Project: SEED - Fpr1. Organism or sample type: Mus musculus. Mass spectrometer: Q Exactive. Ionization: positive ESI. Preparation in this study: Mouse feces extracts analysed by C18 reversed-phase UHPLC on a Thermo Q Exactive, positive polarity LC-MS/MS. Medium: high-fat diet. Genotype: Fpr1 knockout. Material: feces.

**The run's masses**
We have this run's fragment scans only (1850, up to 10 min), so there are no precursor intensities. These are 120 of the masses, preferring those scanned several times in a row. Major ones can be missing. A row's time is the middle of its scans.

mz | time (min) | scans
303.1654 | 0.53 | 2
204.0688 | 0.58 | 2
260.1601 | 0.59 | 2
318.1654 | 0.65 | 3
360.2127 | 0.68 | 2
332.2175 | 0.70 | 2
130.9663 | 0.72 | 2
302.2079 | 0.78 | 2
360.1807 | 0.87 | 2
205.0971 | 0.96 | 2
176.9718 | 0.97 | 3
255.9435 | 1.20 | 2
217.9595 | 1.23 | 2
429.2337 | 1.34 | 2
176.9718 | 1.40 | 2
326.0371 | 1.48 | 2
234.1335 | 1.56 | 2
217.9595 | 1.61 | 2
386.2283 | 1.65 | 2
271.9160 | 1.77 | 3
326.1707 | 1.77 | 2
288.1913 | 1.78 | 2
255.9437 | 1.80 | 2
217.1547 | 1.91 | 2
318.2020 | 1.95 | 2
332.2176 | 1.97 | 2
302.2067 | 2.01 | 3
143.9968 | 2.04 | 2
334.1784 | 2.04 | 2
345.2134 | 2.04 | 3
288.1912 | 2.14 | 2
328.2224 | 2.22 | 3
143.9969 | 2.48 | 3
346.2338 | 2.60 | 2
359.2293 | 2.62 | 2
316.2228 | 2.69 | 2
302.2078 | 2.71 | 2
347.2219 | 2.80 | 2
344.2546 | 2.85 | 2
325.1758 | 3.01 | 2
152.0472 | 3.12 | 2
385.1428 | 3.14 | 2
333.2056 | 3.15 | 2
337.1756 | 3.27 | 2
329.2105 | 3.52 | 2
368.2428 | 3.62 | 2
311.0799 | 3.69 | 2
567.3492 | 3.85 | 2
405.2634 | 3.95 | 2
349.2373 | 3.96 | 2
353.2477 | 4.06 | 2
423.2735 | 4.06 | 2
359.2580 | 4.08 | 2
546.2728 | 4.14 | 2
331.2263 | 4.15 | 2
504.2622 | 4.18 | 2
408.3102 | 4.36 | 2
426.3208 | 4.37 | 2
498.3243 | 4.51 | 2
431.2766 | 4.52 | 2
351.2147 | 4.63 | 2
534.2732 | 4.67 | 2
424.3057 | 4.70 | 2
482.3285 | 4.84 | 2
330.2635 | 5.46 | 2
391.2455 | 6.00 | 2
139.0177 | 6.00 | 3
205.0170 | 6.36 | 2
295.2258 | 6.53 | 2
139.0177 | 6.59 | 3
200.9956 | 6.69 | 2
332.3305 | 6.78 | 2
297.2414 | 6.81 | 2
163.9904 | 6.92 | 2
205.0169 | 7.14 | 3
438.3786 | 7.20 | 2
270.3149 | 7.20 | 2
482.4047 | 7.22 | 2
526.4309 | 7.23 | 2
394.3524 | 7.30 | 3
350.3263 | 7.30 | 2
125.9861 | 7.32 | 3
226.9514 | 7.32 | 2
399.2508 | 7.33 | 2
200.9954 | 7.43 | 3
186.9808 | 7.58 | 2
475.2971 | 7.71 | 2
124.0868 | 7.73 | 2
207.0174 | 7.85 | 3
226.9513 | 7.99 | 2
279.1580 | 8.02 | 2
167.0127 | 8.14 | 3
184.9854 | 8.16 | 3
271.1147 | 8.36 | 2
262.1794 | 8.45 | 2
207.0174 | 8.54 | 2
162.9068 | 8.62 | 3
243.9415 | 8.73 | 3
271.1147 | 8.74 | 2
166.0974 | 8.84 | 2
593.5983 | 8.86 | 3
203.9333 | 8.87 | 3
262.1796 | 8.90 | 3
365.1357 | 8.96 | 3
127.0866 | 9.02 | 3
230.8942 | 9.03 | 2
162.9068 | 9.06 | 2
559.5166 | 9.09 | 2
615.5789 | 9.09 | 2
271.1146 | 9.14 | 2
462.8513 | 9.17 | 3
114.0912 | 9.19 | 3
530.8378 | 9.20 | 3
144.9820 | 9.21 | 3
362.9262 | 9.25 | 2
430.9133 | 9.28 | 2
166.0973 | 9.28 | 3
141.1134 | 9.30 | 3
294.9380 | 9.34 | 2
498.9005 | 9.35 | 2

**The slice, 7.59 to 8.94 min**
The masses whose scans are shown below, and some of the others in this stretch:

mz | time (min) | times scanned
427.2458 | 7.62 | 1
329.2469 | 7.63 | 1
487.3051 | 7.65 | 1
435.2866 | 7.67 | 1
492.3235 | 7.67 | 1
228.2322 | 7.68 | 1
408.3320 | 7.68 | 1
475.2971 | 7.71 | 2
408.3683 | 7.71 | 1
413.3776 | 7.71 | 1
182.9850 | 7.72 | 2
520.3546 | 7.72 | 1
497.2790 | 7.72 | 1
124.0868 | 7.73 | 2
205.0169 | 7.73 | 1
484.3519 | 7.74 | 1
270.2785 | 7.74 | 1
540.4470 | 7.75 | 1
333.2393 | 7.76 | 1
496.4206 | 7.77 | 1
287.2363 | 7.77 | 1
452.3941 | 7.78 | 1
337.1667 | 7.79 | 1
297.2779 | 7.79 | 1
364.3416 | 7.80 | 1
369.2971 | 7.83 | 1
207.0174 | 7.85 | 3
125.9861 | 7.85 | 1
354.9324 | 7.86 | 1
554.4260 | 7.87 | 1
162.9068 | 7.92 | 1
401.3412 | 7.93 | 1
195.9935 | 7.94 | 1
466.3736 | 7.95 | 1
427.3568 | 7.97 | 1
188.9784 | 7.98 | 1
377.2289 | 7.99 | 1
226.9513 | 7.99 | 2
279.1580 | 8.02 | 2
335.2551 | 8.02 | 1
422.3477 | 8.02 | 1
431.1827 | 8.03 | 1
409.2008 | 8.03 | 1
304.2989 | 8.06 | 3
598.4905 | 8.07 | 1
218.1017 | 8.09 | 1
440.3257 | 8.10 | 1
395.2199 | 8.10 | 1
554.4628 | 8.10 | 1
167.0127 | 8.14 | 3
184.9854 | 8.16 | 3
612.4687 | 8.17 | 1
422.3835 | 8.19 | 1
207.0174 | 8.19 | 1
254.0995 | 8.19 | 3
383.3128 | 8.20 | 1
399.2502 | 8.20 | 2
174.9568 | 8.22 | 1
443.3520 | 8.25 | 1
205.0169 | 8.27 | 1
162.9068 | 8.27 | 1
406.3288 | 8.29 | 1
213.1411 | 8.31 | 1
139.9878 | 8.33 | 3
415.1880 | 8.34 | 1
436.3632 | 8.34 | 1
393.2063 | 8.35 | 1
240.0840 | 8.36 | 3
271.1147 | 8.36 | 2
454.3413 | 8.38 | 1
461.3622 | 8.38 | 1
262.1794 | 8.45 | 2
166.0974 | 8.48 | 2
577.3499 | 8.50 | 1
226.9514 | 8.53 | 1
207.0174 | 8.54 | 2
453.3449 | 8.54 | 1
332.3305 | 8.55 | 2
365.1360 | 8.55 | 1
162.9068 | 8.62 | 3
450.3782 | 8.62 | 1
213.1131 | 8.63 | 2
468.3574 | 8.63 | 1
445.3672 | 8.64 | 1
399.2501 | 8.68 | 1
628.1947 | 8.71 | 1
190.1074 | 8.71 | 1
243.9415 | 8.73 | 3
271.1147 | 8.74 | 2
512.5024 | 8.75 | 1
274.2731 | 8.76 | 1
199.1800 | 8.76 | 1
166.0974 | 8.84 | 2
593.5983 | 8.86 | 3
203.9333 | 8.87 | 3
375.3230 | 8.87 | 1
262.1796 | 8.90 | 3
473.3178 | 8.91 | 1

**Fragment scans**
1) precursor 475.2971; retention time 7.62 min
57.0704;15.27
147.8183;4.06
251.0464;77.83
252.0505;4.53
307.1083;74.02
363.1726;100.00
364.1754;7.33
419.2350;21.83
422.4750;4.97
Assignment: [M+H]+ of C28H43O4P; best candidate, uncertain: bis(2,4-ditert-butylphenyl) hydrogen phosphate, CC(C)(C)c1ccc(OP(=O)(O)Oc2ccc(C(C)(C)C)cc2C(C)(C)C)c(C(C)(C)C)c1. Confidence 0.59.
Ranked candidates for C28H43O4P [M+H]+:
  bis(2,4-ditert-butylphenyl) hydrogen phosphate, CC(C)(C)c1ccc(OP(=O)(O)Oc2ccc(C(C)(C)C)cc2C(C)(C)C)c(C(C)(C)C)c1, p=0.59
  something else, p=0.41
Fragment ions:
  m/z 57.0704 C4H9+
  m/z 251.0464 C12H12O4P+
  m/z 307.1083 C16H20O4P+
  m/z 363.1726 C20H28O4P+
  m/z 419.2350 C24H36O4P+

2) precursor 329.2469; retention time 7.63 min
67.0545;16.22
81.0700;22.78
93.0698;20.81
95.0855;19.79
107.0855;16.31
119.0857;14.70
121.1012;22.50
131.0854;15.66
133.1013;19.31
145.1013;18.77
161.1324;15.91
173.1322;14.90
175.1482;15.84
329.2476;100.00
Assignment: Composition C22H33O2+; not identified further. Confidence 1.00.
Fragment ions:
  m/z 67.0545 C5H7+
  m/z 81.0700 C6H9+
  m/z 93.0698 C7H9+
  m/z 95.0855 C7H11+
  m/z 107.0855 C8H11+
  m/z 119.0857 C9H11+
  m/z 121.1012 C9H13+
  m/z 131.0854 C10H11+
  m/z 133.1013 C10H13+
  m/z 145.1013 C11H13+
  m/z 161.1324 C12H17+
  m/z 173.1322 C13H17+
  m/z 175.1482 C13H19+
  m/z 329.2476 C22H33O2+ (precursor)

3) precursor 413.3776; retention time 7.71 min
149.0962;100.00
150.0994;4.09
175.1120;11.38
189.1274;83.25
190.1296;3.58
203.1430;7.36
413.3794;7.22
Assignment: Composition C29H49O+; not identified further. Confidence 1.00.
Fragment ions:
  m/z 149.0962 C10H13O+
  m/z 175.1120 C12H15O+
  m/z 189.1274 C13H17O+
  m/z 203.1430 C14H19O+
  m/z 413.3794 C29H49O+ (precursor)

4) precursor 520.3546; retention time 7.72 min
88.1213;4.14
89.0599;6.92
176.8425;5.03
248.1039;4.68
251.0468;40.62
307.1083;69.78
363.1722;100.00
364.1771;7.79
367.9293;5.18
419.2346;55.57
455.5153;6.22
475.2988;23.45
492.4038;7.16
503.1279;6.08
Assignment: [M+NH4]+ of C30H47O4P; best candidate, uncertain: bis(2,4-ditert-butylphenyl) ethyl phosphate, CCOP(=O)(Oc1ccc(C(C)(C)C)cc1C(C)(C)C)Oc1ccc(C(C)(C)C)cc1C(C)(C)C. Confidence 0.64.
Ranked candidates for C30H47O4P [M+NH4]+:
  bis(2,4-ditert-butylphenyl) ethyl phosphate, CCOP(=O)(Oc1ccc(C(C)(C)C)cc1C(C)(C)C)Oc1ccc(C(C)(C)C)cc1C(C)(C)C, p=0.64
  something else, p=0.36
Fragment ions:
  m/z 248.1039 C10H19NO4P+
  m/z 251.0468 C12H12O4P+
  m/z 307.1083 C16H20O4P+
  m/z 363.1722 C20H28O4P+
  m/z 419.2346 C24H36O4P+
  m/z 475.2988 C28H44O4P+

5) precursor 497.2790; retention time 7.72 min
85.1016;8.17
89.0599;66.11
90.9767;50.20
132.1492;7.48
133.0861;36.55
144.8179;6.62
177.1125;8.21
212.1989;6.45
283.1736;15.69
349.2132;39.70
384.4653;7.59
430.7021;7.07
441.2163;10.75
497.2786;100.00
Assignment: Comes out with scan 1, and the two masses fit one molecule, C28H43O4P, as [M+H]+ there and [M+Na]+ here. So this ion is probably C28H43NaO4P+.

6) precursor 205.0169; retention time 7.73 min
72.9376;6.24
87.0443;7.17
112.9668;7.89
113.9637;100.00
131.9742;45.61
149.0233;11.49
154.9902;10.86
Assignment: Likely inorganic or metal-containing ion. Confidence 0.80.

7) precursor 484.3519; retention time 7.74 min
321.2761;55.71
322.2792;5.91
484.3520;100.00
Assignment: Tentative composition C25H52NNaO4P+. This scan alone may not settle the call.

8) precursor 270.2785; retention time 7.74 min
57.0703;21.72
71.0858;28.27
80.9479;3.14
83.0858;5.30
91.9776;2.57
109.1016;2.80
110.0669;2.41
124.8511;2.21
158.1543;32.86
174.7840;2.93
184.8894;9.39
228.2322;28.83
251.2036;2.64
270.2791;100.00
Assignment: Ion C17H36NO+, likely [M+H]+ of C17H35NO; structure open. Confidence 0.89.
Ranked candidates for C17H35NO [M+H]+:
  N-octylnonanamide, CCCCCCCCNC(=O)CCCCCCCC, p=0.14
  N,N-bis(2-ethylhexyl)formamide, CCCCC(CC)CN(C=O)CC(CC)CCCC, p=0.12
  N,N-dioctylformamide, CCCCCCCCN(C=O)CCCCCCCC, p=0.04
  7-methyl-N-octyloctanamide, CCCCCCCCNC(=O)CCCCCC(C)C, p=0.04
  something else, p=0.66
Fragment ions:
  m/z 57.0703 C4H9+
  m/z 71.0858 C5H11+
  m/z 83.0858 C6H11+
  m/z 109.1016 C8H13+
  m/z 158.1543 C9H20NO+
  m/z 228.2322 C14H30NO+
  m/z 270.2791 C17H36NO+ (precursor)

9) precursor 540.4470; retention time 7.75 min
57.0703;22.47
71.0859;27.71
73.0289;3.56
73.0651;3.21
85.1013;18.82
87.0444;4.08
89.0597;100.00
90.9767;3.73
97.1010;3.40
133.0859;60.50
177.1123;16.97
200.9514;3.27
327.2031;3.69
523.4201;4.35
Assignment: Tentatively CCCCCCCCCCCCCCOCCOCCOCCOCCOCCOCCOCCO or a related isomer (C28H58O8, [M+NH4]+). Confidence 0.63. Likely class: Organooxygen compounds.
Fragment ions:
  m/z 57.0703 C4H9+
  m/z 71.0859 C5H11+
  m/z 85.1013 C6H13+
  m/z 87.0444 C4H7O2+
  m/z 523.4201 C28H59O8+

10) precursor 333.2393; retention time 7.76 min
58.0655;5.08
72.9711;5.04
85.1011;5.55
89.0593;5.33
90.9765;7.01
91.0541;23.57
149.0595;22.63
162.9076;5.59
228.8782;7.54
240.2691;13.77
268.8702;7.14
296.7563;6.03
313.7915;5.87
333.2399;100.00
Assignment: Composition C19H34NaO3+; not identified further. This ion alone may not settle the call.

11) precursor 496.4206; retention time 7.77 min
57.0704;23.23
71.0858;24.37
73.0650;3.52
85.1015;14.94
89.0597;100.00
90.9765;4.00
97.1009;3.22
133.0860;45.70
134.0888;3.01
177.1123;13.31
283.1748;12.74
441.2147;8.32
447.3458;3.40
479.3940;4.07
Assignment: Tentatively 3,6,9,12,15,18-Hexaoxadotriacontan-1-ol, CCCCCCCCCCCCCCOCCOCCOCCOCCOCCOCCO or a related isomer (C26H54O7, [M+NH4]+). Confidence 0.58.
Fragment ions:
  m/z 57.0704 C4H9+
  m/z 71.0858 C5H11+
  m/z 85.1015 C6H13+
  m/z 283.1748 C12H27O7+
  m/z 479.3940 C26H55O7+

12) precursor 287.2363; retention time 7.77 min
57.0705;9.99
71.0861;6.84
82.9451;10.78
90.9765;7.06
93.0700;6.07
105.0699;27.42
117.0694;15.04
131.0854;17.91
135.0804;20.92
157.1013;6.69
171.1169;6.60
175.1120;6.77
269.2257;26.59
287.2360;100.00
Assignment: Composition C20H31O+; not identified further. Confidence 0.99.
Fragment ions:
  m/z 57.0705 C4H9+
  m/z 71.0861 C5H11+
  m/z 93.0700 C7H9+
  m/z 105.0699 C8H9+
  m/z 117.0694 C9H9+
  m/z 131.0854 C10H11+
  m/z 135.0804 C9H11O+
  m/z 157.1013 C12H13+
  m/z 171.1169 C13H15+
  m/z 175.1120 C12H15O+
  m/z 269.2257 C20H29+
  m/z 287.2360 C20H31O+ (precursor)

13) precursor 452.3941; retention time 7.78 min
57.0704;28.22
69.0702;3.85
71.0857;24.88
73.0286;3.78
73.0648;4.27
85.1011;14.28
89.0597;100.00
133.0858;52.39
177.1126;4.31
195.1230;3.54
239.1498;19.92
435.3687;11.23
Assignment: Tentatively CCCCCCCCCCCCCCOCCOCCOCCOCCOCCO or a related isomer (C24H50O6, [M+NH4]+). Confidence 0.54.
Fragment ions:
  m/z 57.0704 C4H9+
  m/z 71.0857 C5H11+
  m/z 73.0648 C4H9O+
  m/z 85.1011 C6H13+
  m/z 239.1498 C10H23O6+
  m/z 435.3687 C24H51O6+

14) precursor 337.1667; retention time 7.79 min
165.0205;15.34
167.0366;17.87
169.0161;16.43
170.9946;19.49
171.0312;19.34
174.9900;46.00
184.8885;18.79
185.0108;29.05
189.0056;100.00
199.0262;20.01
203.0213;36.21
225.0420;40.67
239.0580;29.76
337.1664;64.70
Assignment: Likely metal adduct ion. Confidence 0.88.

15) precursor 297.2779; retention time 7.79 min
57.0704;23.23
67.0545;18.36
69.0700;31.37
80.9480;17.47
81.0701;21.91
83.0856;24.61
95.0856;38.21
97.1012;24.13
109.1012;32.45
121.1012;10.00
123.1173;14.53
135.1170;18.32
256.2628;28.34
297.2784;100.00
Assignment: Ion C19H37O2+, likely [M+H]+ of C19H36O2; structure open. Confidence 0.74.
Fragment ions:
  m/z 57.0704 C4H9+
  m/z 67.0545 C5H7+
  m/z 69.0700 C5H9+
  m/z 81.0701 C6H9+
  m/z 83.0856 C6H11+
  m/z 95.0856 C7H11+
  m/z 97.1012 C7H13+
  m/z 109.1012 C8H13+
  m/z 121.1012 C9H13+
  m/z 123.1173 C9H15+
  m/z 135.1170 C10H15+
  m/z 297.2784 C19H37O2+ (precursor)

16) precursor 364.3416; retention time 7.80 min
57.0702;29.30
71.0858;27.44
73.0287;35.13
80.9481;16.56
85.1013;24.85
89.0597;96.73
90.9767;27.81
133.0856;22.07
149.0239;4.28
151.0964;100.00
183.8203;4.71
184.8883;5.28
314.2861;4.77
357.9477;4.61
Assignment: Tentatively 2-[2-(2-tetradecoxyethoxy)ethoxy]ethanol, CCCCCCCCCCCCCCOCCOCCOCCO or a related isomer (C20H42O4, [M+NH4]+). Confidence 0.70.
Fragment ions:
  m/z 57.0702 C4H9+
  m/z 71.0858 C5H11+
  m/z 73.0287 C3H5O2+
  m/z 85.1013 C6H13+
  m/z 151.0964 C6H15O4+

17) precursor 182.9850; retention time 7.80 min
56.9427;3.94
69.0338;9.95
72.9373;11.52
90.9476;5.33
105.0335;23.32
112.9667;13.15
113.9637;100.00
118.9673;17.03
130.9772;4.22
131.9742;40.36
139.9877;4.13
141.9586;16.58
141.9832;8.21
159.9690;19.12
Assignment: Likely inorganic or metal-containing ion. Confidence 0.80.

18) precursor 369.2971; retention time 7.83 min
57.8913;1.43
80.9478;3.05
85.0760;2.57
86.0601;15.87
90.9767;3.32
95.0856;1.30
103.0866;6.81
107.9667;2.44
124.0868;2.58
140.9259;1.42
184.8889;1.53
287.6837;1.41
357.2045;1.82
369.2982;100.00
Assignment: Elutes with scan 16, and the two masses fit one molecule, C20H42O4, as [M+NH4]+ there and [M+Na]+ here. So this ion is probably C20H42NaO4+.

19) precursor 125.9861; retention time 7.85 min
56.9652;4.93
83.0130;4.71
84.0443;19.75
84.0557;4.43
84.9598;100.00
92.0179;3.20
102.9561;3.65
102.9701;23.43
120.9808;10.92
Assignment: Reads as calcium adduct ion (CaC3H4NO2+). Confidence 0.65.

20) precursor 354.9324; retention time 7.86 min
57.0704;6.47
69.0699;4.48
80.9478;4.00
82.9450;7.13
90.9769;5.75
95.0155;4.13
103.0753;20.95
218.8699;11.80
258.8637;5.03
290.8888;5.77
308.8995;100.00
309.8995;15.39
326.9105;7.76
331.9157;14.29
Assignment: Likely inorganic or metal-containing ion. Confidence 0.80.

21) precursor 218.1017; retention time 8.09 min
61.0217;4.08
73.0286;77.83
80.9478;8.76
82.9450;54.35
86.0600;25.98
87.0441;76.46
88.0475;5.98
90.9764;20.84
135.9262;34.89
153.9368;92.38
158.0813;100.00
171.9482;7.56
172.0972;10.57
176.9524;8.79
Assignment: Ion C9H16NO5+, likely [M+H]+ of C9H15NO5; structure open. Confidence 0.79.
Fragment ions:
  m/z 73.0286 C3H5O2+
  m/z 86.0600 C4H8NO+
  m/z 87.0441 C4H7O2+
  m/z 158.0813 C7H12NO3+
  m/z 172.0972 C8H14NO3+

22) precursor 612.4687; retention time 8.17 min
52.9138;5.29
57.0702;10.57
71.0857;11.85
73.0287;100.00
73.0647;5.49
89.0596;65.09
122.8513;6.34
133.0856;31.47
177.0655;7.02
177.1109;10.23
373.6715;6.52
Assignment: Ion C31H66NO10+, likely [M+NH4]+ of C31H62O10; structure open. Confidence 0.97.
Fragment ions:
  m/z 57.0702 C4H9+
  m/z 71.0857 C5H11+
  m/z 73.0287 C3H5O2+
  m/z 73.0647 C4H9O+
  m/z 89.0596 C4H9O2+
  m/z 133.0856 C6H13O3+

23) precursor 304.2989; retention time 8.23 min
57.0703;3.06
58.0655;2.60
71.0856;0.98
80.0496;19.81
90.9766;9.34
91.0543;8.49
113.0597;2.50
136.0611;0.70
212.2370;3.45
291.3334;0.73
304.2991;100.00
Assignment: Tentatively Benzododecinium, CCCCCCCCCCCC[N+](C)(C)Cc1ccccc1 or a related isomer (C21H38N, [M]+). Confidence 0.52.
Fragment ions:
  m/z 57.0703 C4H9+
  m/z 58.0655 C3H8N+
  m/z 71.0856 C5H11+
  m/z 80.0496 C5H6N+
  m/z 91.0543 C7H7+
  m/z 212.2370 C14H30N+
  m/z 304.2991 C21H38N+ (precursor)

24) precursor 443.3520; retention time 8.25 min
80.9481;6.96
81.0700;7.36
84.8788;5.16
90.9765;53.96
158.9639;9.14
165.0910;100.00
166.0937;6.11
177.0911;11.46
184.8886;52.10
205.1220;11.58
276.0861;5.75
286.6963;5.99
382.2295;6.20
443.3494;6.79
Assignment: Tentative composition C29H47O3+. Confidence 0.78.
Ranked candidates:
  13'-carboxy-alpha-tocopherol, Cc1c(C)c2c(c(C)c1O)CCC(C)(CCCC(C)CCCC(C)CCCC(C)C(=O)O)O2 as [M+H-H2O]+, p=0.29
  CC(C)=CCCC(C)=CCCC(C)=CCCC(C)(O)CCc1c(C)c(O)c(C)c(C)c1O as [M+H]+, p=0.04
  something else, p=0.67
Fragment ions:
  m/z 81.0700 C6H9+
  m/z 165.0910 C10H13O2+
  m/z 177.0911 C11H13O2+
  m/z 205.1220 C13H17O2+
  m/z 443.3494 C29H47O3+ (precursor)

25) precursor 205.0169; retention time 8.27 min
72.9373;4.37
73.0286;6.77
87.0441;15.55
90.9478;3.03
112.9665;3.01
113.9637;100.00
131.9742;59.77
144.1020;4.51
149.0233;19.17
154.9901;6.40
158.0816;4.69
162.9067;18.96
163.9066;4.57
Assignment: Likely inorganic or metal-containing ion. Confidence 0.80.

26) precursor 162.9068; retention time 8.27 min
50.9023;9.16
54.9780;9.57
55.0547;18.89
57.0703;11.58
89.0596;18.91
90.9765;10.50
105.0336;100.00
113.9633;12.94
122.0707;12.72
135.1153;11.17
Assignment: Not annotated.

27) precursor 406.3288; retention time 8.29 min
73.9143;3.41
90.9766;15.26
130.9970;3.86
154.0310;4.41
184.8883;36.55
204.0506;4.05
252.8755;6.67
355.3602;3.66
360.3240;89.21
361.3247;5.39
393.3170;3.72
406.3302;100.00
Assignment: Ion C23H45NNaO3+, likely [M+Na]+ of C23H45NO3; structure open. This ion alone may not settle the call. Confidence 0.89.
Fragment ions:
  m/z 360.3240 C22H43NNaO+
  m/z 406.3302 C23H45NNaO3+ (precursor)

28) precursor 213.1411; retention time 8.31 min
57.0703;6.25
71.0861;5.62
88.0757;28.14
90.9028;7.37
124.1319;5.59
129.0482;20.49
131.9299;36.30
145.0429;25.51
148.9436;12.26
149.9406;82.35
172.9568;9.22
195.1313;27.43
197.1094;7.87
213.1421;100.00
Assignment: Neutral losses: H2O to 195.1313. Small ions: 71.0861 C5H11+, 57.0703 C4H9+.

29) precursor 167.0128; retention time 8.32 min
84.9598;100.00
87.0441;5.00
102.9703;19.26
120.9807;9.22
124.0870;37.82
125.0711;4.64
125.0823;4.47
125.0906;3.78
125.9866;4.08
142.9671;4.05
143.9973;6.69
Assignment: Reads as calcium adduct ion (CaC5H7N2O2+). Confidence 0.89.

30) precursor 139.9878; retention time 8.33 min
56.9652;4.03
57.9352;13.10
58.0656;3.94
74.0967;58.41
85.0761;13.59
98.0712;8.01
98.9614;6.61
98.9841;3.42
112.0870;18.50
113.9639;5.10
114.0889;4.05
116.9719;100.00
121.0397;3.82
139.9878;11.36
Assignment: Unknown.

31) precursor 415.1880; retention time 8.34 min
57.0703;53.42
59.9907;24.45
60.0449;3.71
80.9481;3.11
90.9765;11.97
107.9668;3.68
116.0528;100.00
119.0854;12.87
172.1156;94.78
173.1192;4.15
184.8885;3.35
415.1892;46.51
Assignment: Ion C18H36N2NaOS3+, likely [M+Na]+ of C18H36N2OS3; structure open. This ion alone may not settle the call. Confidence 0.80.
Fragment ions:
  m/z 57.0703 C4H9+
  m/z 59.9907 CH2NS+
  m/z 116.0528 C5H10NS+
  m/z 119.0854 C9H11+
  m/z 172.1156 C9H18NS+
  m/z 415.1892 C18H36N2NaOS3+ (precursor)

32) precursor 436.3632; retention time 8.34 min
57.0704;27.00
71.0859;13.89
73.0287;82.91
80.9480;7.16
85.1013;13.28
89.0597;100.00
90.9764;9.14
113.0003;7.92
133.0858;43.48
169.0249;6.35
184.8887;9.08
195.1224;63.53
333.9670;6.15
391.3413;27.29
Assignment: Ion C23H50NO6+, likely [M+NH4]+ of C23H46O6; structure open. Confidence 0.89.
Ranked candidates for C23H46O6 [M+NH4]+:
  CCCCCCCCCCCCCCOCCOCCOCCOCCOC=O (in silico), p=0.21
  something else, p=0.79
Fragment ions:
  m/z 57.0704 C4H9+
  m/z 71.0859 C5H11+
  m/z 73.0287 C3H5O2+
  m/z 85.1013 C6H13+
  m/z 195.1224 C8H19O5+
  m/z 391.3413 C22H47O5+

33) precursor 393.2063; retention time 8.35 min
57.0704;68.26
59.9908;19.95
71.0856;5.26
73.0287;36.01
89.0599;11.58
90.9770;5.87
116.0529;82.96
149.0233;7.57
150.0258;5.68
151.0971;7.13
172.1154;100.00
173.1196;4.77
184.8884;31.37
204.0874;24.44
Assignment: Comes out with scan 31, and the two masses fit one molecule, C18H36N2OS3, as [M+Na]+ there and [M+H]+ here. That would make the ion C18H37N2OS3+.
Ranked candidates for C18H36N2OS3 [M+H]+:
  CCCCN(CCCC)C(=O)SSC(=S)N(CCCC)CCCC (in silico), p=0.13
  something else, p=0.87
Fragment ions:
  m/z 57.0704 C4H9+
  m/z 59.9908 CH2NS+
  m/z 71.0856 C5H11+
  m/z 116.0529 C5H10NS+
  m/z 172.1154 C9H18NS+
  m/z 204.0874 C9H18NS2+

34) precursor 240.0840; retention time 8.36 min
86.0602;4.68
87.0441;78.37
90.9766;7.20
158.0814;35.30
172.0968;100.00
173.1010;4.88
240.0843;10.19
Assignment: Ion C9H15NNaO5+, likely [M+Na]+ of C9H15NO5; structure open. This ion alone may not settle the call. Confidence 0.76.
Fragment ions:
  m/z 86.0602 C4H8NO+
  m/z 87.0441 C4H7O2+
  m/z 158.0814 C7H12NO3+
  m/z 172.0968 C8H14NO3+
  m/z 240.0843 C9H15NNaO5+ (precursor)

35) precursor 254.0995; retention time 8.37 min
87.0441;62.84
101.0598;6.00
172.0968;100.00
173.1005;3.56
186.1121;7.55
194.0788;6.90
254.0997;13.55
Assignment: [M+Na]+ of C10H17NO5; best candidate, uncertain: 2-[acetyl(2-acetyloxyethyl)amino]ethyl acetate, CC(=O)OCCN(CCOC(C)=O)C(C)=O. Confidence 0.65.
Ranked candidates for C10H17NO5 [M+Na]+:
  2-[acetyl(2-acetyloxyethyl)amino]ethyl acetate, CC(=O)OCCN(CCOC(C)=O)C(C)=O, p=0.65
  something else, p=0.35
Fragment ions:
  m/z 87.0441 C4H7O2+
  m/z 101.0598 C5H9O2+
  m/z 172.0968 C8H14NO3+
  m/z 186.1121 C9H16NO3+
  m/z 194.0788 C8H13NNaO3+
  m/z 254.0997 C10H17NNaO5+ (precursor)

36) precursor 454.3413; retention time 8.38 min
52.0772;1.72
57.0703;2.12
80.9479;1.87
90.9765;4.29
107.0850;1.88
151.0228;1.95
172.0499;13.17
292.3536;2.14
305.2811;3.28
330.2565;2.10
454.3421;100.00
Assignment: Small ions: 107.0850 C8H11+, 57.0703 C4H9+.

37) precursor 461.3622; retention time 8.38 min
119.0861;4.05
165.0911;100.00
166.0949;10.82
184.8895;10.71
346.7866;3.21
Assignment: Tentative composition C29H49O4+. This ion alone may not settle the call. Confidence 0.58.
Fragment ions:
  m/z 119.0861 C9H11+
  m/z 165.0911 C10H13O2+

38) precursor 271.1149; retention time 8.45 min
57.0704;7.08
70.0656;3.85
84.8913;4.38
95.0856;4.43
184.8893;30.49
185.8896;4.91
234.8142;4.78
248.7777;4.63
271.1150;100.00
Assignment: Small ions: 95.0856 C7H11+, 70.0656 C4H8N+, 57.0704 C4H9+.

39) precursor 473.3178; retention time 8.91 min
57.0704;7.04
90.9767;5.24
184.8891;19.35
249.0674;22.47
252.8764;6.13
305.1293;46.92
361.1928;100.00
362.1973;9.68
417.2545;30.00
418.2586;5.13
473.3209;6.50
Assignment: Ion C29H46O3P+, likely [M+H]+ of C29H45O3P; structure open. Confidence 0.92.
Ranked candidates for C29H45O3P [M+H]+:
  CC(C)(C)c1ccc(OP(C)(=O)Oc2ccc(C(C)(C)C)cc2C(C)(C)C)c(C(C)(C)C)c1, p=0.25
  bis(2,4-ditert-butylphenyl) methyl phosphite, COP(Oc1ccc(C(C)(C)C)cc1C(C)(C)C)Oc1ccc(C(C)(C)C)cc1C(C)(C)C, p=0.14
  Cc1cc(C(C)(C)C)c(OP(O)Oc2ccc(C(C)(C)C)cc2C(C)(C)C)c(C(C)(C)C)c1, p=0.11
  something else, p=0.50
Fragment ions:
  m/z 57.0704 C4H9+
  m/z 249.0674 C13H14O3P+
  m/z 305.1293 C17H22O3P+
  m/z 361.1928 C21H30O3P+
  m/z 417.2545 C25H38O3P+
  m/z 473.3209 C29H46O3P+ (precursor)

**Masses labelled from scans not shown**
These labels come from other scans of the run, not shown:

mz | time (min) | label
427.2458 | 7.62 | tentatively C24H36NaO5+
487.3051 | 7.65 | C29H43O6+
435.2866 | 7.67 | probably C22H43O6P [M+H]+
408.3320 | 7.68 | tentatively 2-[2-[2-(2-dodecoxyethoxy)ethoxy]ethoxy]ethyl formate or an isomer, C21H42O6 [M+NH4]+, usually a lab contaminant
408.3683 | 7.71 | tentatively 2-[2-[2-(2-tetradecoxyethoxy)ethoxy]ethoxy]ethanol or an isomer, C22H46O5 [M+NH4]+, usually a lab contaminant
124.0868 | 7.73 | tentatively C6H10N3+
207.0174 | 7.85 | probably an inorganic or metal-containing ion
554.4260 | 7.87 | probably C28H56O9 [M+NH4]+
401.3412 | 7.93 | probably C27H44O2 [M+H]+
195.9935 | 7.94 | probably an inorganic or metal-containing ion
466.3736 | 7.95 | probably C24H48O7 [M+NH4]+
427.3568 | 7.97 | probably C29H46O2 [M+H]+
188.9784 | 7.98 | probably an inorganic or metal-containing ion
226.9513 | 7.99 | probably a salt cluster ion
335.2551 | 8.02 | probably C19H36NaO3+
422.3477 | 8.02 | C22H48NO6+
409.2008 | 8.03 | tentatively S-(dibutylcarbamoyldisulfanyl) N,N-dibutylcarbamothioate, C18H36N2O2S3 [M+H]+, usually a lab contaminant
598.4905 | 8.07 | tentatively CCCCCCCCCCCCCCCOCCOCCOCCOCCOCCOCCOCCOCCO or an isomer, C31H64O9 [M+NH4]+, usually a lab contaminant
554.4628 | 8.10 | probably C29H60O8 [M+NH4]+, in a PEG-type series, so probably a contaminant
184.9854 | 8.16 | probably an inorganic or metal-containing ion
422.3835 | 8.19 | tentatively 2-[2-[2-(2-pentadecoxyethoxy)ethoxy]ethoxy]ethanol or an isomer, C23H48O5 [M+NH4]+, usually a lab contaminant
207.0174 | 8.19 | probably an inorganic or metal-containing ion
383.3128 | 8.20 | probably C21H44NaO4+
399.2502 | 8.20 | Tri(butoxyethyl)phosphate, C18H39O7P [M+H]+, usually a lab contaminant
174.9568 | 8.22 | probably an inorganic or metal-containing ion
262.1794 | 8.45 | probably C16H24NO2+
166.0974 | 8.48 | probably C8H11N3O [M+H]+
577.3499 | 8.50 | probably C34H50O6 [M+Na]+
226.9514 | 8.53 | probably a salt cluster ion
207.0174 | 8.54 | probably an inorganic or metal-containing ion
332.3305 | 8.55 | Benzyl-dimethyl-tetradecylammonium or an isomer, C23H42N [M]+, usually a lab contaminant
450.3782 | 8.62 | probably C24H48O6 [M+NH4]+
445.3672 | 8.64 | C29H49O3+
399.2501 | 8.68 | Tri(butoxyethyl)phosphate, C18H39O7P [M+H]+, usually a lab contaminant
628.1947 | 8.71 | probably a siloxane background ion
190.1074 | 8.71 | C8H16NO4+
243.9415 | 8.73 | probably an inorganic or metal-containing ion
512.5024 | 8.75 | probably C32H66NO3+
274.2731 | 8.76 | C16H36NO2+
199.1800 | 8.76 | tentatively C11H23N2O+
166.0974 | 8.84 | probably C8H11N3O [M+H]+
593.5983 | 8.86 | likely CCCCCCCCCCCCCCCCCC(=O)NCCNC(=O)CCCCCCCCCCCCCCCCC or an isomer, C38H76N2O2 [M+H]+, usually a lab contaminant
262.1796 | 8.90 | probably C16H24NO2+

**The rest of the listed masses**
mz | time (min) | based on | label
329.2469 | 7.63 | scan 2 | C22H33O2+
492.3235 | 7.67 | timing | probably [M+NH4]+ of the molecule that gives 475.2971 (C28H43O4P), usually a lab contaminant
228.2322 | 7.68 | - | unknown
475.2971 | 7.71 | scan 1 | tentatively bis(2,4-ditert-butylphenyl) hydrogen phosphate, C28H43O4P [M+H]+, usually a lab contaminant
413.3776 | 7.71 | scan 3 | C29H49O+
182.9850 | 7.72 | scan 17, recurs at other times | probably an inorganic or metal-containing ion (perhaps background, or a peak's tail)
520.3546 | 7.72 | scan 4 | tentatively bis(2,4-ditert-butylphenyl) ethyl phosphate, C30H47O4P [M+NH4]+, usually a lab contaminant
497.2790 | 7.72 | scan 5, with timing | probably [M+Na]+ of the molecule that gives 475.2971 (C28H43O4P), usually a lab contaminant
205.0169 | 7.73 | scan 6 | probably an inorganic or metal-containing ion
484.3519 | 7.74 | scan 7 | tentatively C25H52NNaO4P+
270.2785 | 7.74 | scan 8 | probably C17H35NO [M+H]+
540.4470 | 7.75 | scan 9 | tentatively CCCCCCCCCCCCCCOCCOCCOCCOCCOCCOCCOCCO or an isomer, C28H58O8 [M+NH4]+, usually a lab contaminant
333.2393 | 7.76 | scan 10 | probably C19H34NaO3+
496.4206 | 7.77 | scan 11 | tentatively 3,6,9,12,15,18-Hexaoxadotriacontan-1-ol or an isomer, C26H54O7 [M+NH4]+, usually a lab contaminant
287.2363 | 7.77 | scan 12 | C20H31O+
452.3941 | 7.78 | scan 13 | tentatively CCCCCCCCCCCCCCOCCOCCOCCOCCOCCO or an isomer, C24H50O6 [M+NH4]+, usually a lab contaminant
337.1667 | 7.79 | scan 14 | probably a metal adduct ion
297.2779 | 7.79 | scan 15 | probably C19H36O2 [M+H]+
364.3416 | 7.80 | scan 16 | tentatively 2-[2-(2-tetradecoxyethoxy)ethoxy]ethanol or an isomer, C20H42O4 [M+NH4]+, usually a lab contaminant
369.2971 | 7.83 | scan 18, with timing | probably [M+Na]+ of the molecule that gives 364.3416 (tentatively 2-[2-(2-tetradecoxyethoxy)ethoxy]ethanol or an isomer), usually a lab contaminant
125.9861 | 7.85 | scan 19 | probably a calcium adduct ion
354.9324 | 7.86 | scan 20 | probably an inorganic or metal-containing ion
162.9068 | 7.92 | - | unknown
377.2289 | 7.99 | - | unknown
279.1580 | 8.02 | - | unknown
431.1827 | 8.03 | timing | probably [M+Na]+ of the molecule that gives 409.2008 (C18H36N2O2S3), usually a lab contaminant
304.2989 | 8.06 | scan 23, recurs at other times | tentatively Benzododecinium or an isomer, C21H38N [M]+, usually a lab contaminant (perhaps background, or a peak's tail)
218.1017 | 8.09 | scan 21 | probably C9H15NO5 [M+H]+
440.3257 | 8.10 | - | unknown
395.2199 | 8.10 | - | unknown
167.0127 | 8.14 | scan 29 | probably a calcium adduct ion
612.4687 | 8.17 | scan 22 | probably C31H62O10 [M+NH4]+
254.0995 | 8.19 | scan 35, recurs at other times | tentatively 2-[acetyl(2-acetyloxyethyl)amino]ethyl acetate, C10H17NO5 [M+Na]+, usually a lab contaminant (perhaps background, or a peak's tail)
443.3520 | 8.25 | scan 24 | tentatively C29H47O3+
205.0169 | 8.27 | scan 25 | probably an inorganic or metal-containing ion
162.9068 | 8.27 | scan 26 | unknown
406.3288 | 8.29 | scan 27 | probably C23H45NO3 [M+Na]+
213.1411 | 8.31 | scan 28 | unknown
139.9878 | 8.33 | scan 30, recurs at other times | unknown (perhaps background, or a peak's tail)
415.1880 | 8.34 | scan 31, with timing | probably [M+Na]+ of the molecule that gives 393.2063 (C18H36N2OS3)
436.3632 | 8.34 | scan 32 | probably C23H46O6 [M+NH4]+
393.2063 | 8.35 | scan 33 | probably C18H36N2OS3 [M+H]+
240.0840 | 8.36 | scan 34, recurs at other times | probably C9H15NO5 [M+Na]+ (perhaps background, or a peak's tail)
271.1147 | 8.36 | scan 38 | unknown
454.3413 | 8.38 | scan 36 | unknown
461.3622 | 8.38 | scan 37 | tentatively C29H49O4+
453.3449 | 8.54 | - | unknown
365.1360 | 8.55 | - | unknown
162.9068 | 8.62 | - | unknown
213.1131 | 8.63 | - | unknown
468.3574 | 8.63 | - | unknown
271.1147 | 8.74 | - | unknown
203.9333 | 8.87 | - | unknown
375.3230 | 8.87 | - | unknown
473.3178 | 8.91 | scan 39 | probably C29H45O3P [M+H]+

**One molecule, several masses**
- At 7.71 min, 3 masses probably come from one molecule, tentatively bis(2,4-ditert-butylphenyl) hydrogen phosphate (C28H43O4P), usually a lab contaminant: 475.2971 [M+H]+, 497.2790 [M+Na]+ and 492.3235 [M+NH4]+.
- At 7.80 min, 2 masses probably come from one molecule, tentatively 2-[2-(2-tetradecoxyethoxy)ethoxy]ethanol or an isomer (C20H42O4), usually a lab contaminant: 364.3416 [M+NH4]+ and 369.2971 [M+Na]+.
- At 8.03 min, 2 masses probably come from one molecule, tentatively S-(dibutylcarbamoyldisulfanyl) N,N-dibutylcarbamothioate (C18H36N2O2S3), usually a lab contaminant: 409.2008 [M+H]+ and 431.1827 [M+Na]+.
- At 8.35 min, 2 masses probably come from one molecule, C18H36N2OS3: 393.2063 [M+H]+ and 415.1880 [M+Na]+.